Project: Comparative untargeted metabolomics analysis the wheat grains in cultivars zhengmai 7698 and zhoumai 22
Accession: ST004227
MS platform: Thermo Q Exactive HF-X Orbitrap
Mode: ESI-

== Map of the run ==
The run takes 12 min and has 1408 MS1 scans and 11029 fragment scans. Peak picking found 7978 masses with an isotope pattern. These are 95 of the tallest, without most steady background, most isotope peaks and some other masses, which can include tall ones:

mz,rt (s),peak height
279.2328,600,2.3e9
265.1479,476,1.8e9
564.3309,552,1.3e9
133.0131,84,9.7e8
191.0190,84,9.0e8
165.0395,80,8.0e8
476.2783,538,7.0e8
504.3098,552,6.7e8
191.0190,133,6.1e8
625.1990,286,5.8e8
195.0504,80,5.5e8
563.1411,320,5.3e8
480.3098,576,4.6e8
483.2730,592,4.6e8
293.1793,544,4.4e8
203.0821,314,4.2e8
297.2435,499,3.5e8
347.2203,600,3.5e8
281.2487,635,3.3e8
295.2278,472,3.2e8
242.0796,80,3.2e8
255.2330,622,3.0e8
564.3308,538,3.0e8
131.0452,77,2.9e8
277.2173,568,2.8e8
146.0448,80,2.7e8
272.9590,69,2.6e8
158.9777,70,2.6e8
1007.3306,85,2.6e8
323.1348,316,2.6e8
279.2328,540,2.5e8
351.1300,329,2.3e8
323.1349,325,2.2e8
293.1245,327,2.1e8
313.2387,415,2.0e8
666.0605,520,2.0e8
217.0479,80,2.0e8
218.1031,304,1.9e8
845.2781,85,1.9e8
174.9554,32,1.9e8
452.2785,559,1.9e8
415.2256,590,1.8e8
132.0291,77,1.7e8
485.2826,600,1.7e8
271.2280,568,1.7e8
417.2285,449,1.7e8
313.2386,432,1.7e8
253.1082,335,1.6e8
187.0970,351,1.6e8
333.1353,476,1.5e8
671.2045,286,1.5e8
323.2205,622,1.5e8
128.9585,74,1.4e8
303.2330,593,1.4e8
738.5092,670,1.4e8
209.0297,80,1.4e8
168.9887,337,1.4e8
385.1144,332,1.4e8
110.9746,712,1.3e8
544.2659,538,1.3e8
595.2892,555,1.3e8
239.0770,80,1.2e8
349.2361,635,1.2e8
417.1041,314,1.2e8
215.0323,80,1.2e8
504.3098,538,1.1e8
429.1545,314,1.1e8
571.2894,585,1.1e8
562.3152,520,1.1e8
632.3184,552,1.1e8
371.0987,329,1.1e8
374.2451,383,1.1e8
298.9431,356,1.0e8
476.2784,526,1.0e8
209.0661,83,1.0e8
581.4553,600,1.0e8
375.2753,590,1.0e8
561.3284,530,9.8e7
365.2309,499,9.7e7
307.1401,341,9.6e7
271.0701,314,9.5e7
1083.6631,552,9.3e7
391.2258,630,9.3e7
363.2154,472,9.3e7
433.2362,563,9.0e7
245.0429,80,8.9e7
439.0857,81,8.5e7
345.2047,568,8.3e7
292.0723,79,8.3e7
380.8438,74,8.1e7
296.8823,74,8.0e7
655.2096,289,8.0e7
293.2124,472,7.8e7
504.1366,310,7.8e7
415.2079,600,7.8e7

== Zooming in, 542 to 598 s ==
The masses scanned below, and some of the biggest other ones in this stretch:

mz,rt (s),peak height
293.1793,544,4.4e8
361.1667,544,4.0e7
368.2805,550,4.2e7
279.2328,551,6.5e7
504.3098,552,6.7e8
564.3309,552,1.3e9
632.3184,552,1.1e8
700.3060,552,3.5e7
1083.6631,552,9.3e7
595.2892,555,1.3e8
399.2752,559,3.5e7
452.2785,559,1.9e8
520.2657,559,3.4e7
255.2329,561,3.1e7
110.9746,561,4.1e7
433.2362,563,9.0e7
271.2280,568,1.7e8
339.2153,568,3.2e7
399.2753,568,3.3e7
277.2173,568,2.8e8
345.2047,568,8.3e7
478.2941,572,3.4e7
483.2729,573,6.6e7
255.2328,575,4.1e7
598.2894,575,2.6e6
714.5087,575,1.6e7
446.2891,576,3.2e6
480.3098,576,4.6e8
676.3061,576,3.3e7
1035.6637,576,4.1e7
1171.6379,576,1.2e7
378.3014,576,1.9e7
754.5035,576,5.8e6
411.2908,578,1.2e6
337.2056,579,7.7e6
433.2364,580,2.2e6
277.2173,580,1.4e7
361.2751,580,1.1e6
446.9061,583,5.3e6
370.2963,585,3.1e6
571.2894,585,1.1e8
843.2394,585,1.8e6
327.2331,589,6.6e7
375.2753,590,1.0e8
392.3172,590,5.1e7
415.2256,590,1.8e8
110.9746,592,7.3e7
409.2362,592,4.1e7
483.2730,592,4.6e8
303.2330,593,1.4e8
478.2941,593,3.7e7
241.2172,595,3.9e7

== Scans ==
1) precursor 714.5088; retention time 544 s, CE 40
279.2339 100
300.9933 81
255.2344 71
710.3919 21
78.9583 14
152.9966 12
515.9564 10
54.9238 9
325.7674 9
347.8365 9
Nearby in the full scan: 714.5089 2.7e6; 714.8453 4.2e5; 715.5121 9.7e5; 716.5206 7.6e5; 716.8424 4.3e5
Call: Composition C39H73NO8P-; not identified further. A better scan would help confirm this.

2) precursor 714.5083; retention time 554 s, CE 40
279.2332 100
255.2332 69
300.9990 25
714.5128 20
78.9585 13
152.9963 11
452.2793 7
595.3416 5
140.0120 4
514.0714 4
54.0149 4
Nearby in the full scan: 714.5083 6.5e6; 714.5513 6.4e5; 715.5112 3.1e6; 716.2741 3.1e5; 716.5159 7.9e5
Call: Composition C39H73NO8P-; not identified further. A better scan would help confirm this.

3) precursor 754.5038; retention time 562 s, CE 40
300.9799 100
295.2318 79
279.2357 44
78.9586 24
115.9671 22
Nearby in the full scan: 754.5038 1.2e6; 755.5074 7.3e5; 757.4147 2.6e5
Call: Tentative composition C41H73NO9P-. A better scan would help confirm this.

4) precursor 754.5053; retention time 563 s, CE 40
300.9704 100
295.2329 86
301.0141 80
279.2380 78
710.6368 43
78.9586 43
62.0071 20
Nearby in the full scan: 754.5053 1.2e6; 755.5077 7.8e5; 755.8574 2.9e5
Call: Tentative composition C41H73NO9P-. A better scan would help confirm this. Some main peaks are unassigned, so the spectrum may be mixed.

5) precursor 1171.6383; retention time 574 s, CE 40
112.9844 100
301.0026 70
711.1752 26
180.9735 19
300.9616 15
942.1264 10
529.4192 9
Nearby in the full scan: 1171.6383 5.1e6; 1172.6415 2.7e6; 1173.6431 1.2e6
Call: Tentative composition C61H96NaO20-. Another ion of the same compound would help confirm this.
Fragment ions: 112.9844 C2H2NaO4-; 711.1752 C31H35O19-

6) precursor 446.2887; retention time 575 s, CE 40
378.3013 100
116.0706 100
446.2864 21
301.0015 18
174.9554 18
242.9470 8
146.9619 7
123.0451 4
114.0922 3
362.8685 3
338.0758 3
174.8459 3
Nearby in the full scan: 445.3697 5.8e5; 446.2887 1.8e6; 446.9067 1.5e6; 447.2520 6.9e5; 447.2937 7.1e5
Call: Tentative composition C24H41NNaO5-. Another ion of the same compound would help confirm this.

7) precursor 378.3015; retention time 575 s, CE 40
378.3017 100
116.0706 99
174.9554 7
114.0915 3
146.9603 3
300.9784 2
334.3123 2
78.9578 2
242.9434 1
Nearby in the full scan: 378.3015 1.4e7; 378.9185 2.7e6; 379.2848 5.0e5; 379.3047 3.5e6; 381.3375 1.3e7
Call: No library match. Tentative formulas, best first: C23H40NO3-, score 0.91. The first would be C23H41NO3 as [M-H]-.

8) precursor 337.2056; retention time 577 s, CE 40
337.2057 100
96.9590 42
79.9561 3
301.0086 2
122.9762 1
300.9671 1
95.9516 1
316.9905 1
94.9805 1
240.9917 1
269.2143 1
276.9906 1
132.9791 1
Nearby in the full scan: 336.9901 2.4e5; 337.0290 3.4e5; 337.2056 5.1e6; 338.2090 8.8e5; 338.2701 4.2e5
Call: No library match. Tentative formulas, best first: C16H33O5S-, score 0.12.

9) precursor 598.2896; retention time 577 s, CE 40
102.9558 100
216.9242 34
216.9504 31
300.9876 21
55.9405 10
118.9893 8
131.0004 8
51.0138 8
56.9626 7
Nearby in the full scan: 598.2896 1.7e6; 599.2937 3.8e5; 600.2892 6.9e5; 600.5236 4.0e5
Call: Tentative composition C25H51ClNNaO9P-. Another ion of the same compound would help confirm this.

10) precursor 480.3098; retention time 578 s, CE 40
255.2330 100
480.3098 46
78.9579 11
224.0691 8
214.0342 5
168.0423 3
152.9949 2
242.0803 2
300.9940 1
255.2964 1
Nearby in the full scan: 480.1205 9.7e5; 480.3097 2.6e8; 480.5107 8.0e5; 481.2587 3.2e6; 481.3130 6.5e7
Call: Composition C23H47NO7P-; not identified further.

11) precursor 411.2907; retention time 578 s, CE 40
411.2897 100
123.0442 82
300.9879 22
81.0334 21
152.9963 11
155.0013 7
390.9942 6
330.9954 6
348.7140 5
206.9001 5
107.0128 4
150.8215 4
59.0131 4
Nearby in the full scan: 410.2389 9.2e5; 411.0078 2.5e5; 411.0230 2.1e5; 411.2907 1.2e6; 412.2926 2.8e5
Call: Likely formula C27H40O3 ([M-H]-, ion C27H39O3-).
Fragment ions: 59.0131 C2H3O2-; 81.0334 C5H5O-; 123.0442 C7H7O2-; 411.2897 precursor

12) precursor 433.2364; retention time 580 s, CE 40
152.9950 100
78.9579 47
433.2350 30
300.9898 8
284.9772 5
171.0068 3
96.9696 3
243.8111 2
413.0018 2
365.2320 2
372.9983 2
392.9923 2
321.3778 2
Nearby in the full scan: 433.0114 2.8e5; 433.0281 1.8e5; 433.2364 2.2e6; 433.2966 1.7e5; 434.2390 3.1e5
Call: Likely formula C21H39O7P ([M-H]-, ion C21H38O7P-). Class: Glycerophospholipids.
Fragment ions: 78.9579 O3P-; 152.9950 C3H6O5P-; 433.2350 precursor

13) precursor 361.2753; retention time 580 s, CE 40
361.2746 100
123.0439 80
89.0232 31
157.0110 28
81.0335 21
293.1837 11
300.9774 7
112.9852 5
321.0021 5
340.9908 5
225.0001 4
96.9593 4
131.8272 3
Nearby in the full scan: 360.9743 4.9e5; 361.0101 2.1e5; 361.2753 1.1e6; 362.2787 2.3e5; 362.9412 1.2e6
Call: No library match. Formula: undetermined.

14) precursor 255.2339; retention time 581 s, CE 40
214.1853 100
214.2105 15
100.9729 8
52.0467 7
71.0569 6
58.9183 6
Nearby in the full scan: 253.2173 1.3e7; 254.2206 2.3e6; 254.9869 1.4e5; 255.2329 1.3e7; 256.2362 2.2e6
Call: Tentative composition C16H31O2-. May be an in-source fragment. Some main peaks are unassigned, so the spectrum may be mixed.

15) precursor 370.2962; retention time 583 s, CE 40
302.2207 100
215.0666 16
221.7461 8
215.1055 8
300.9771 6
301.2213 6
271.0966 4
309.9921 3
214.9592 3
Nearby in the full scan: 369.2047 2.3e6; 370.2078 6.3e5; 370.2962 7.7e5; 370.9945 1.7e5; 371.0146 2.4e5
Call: Tentative composition C21H40NO4-. Another ion of the same compound would help confirm this. Some main peaks are unassigned, so the spectrum may be mixed. The spectrum may be mixed.

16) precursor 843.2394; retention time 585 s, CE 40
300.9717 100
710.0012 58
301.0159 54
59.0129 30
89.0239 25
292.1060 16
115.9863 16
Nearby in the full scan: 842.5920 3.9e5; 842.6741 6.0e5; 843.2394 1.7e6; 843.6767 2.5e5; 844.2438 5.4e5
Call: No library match. Formula: undetermined.

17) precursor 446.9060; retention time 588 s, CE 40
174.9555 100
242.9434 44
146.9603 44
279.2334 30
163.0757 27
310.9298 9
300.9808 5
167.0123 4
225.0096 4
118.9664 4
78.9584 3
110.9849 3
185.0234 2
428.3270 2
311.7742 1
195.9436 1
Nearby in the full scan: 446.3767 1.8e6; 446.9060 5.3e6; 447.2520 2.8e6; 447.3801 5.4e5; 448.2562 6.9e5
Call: Reads as inorganic or metal-containing ion. The spectrum may be mixed.

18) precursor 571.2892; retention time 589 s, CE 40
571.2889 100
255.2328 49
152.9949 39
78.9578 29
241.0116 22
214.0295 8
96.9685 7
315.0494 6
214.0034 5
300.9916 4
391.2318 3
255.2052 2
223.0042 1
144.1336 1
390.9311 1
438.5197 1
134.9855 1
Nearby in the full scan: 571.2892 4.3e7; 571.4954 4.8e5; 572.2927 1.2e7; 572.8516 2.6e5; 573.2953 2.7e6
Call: C25H49O12P, seen as [M-H]-: LPI 16:0. Compound class: lysophosphatidylinositol.
Fragment ions: 78.9578 O3P-; 96.9685 H2O4P-; 152.9949 C3H6O5P-; 571.2889 precursor

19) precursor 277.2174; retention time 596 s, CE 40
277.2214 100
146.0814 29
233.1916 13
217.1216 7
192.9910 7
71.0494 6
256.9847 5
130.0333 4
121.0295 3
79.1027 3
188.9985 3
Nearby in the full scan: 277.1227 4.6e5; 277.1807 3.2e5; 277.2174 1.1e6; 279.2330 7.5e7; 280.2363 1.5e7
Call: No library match. Formula: undetermined.

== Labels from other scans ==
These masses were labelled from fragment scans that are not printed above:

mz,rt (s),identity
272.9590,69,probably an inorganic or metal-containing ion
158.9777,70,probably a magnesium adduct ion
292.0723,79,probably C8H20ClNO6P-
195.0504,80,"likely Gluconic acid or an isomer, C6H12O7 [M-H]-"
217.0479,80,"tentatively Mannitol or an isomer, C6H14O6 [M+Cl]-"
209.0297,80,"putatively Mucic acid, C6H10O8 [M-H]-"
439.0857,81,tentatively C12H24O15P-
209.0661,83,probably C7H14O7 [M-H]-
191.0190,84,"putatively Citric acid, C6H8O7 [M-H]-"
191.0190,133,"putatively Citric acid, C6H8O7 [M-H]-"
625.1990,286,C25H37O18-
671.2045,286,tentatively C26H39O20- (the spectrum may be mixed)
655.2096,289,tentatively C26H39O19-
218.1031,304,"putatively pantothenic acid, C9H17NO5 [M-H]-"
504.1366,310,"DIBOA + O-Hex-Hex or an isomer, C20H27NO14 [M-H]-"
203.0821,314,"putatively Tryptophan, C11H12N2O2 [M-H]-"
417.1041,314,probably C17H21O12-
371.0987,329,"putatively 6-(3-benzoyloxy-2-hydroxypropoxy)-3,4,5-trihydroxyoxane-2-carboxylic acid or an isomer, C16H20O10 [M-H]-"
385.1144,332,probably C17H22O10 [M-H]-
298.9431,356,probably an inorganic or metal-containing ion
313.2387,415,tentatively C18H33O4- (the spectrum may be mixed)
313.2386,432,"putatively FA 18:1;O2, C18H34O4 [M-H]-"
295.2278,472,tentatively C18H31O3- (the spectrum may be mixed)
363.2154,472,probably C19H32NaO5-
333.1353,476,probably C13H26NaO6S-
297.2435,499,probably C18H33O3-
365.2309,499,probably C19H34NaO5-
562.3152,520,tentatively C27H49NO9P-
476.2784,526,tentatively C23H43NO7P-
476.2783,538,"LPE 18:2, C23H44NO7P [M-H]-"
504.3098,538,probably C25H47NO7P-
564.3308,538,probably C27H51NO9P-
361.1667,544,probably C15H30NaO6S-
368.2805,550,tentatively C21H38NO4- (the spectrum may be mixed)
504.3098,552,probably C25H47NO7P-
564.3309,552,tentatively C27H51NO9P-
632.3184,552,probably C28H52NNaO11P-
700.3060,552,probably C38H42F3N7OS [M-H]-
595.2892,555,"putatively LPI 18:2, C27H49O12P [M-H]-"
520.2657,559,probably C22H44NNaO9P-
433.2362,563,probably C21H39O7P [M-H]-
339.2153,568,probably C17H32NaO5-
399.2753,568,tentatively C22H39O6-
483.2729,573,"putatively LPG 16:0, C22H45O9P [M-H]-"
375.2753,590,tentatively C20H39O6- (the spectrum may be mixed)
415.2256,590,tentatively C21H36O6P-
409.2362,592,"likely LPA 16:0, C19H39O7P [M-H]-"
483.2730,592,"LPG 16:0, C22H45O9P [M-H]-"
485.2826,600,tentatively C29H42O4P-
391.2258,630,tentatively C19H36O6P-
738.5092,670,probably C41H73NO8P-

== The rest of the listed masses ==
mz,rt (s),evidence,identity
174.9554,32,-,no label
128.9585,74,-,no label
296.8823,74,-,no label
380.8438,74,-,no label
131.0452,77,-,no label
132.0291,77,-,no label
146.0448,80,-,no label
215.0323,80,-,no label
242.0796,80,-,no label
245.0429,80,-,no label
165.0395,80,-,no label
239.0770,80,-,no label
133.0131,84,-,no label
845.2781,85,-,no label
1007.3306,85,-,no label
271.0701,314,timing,probably [M-H+HCOONa]- of the molecule that gives 203.0821 (putatively Tryptophan)
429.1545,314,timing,probably [2M+Na-2H]- of the molecule that gives 203.0821 (putatively Tryptophan)
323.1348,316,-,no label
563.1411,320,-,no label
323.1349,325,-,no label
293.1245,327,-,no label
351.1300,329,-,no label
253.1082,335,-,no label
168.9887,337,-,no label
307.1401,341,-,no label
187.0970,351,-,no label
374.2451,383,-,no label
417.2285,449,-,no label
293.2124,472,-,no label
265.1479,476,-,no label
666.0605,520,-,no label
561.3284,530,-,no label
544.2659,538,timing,probably [M-H+HCOONa]- of the molecule that gives 476.2783 (LPE 18:2)
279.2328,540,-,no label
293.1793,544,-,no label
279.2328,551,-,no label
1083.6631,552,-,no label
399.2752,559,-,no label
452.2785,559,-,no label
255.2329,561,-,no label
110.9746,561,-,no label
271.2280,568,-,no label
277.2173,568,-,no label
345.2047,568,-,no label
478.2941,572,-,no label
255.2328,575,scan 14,tentatively C16H31O2- (the spectrum may be mixed)
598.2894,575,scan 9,tentatively C25H51ClNNaO9P-
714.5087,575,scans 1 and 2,probably C39H73NO8P-
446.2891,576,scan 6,tentatively C24H41NNaO5-
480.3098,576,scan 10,probably C23H47NO7P-
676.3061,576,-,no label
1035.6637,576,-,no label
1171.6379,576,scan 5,tentatively C61H96NaO20-
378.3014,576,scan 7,no label
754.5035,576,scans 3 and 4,tentatively C41H73NO9P-
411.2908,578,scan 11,probably C27H40O3 [M-H]-
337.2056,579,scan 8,no label
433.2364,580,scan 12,probably C21H39O7P [M-H]-
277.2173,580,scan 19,no label
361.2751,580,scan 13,no label
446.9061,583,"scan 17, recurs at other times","probably an inorganic or metal-containing ion (perhaps background, or a peak's tail)"
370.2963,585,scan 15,tentatively C21H40NO4- (the spectrum may be mixed)
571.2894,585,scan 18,"putatively LPI 16:0, C25H49O12P [M-H]-"
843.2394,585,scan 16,no label
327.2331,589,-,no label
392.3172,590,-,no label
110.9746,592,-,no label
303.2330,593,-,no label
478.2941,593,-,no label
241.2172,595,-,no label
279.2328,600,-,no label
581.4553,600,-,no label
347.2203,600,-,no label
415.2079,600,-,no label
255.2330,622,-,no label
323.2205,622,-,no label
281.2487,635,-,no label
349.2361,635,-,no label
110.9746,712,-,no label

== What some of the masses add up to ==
- At 314 s, 3 masses probably come from one molecule, putatively Tryptophan (C11H12N2O2): 203.0821 [M-H]-, 271.0701 [M-H+HCOONa]- and 429.1545 [2M+Na-2H]-.
- At 538 s, 2 masses probably come from one molecule, LPE 18:2 (C23H44NO7P): 476.2783 [M-H]- and 544.2659 [M-H+HCOONa]-.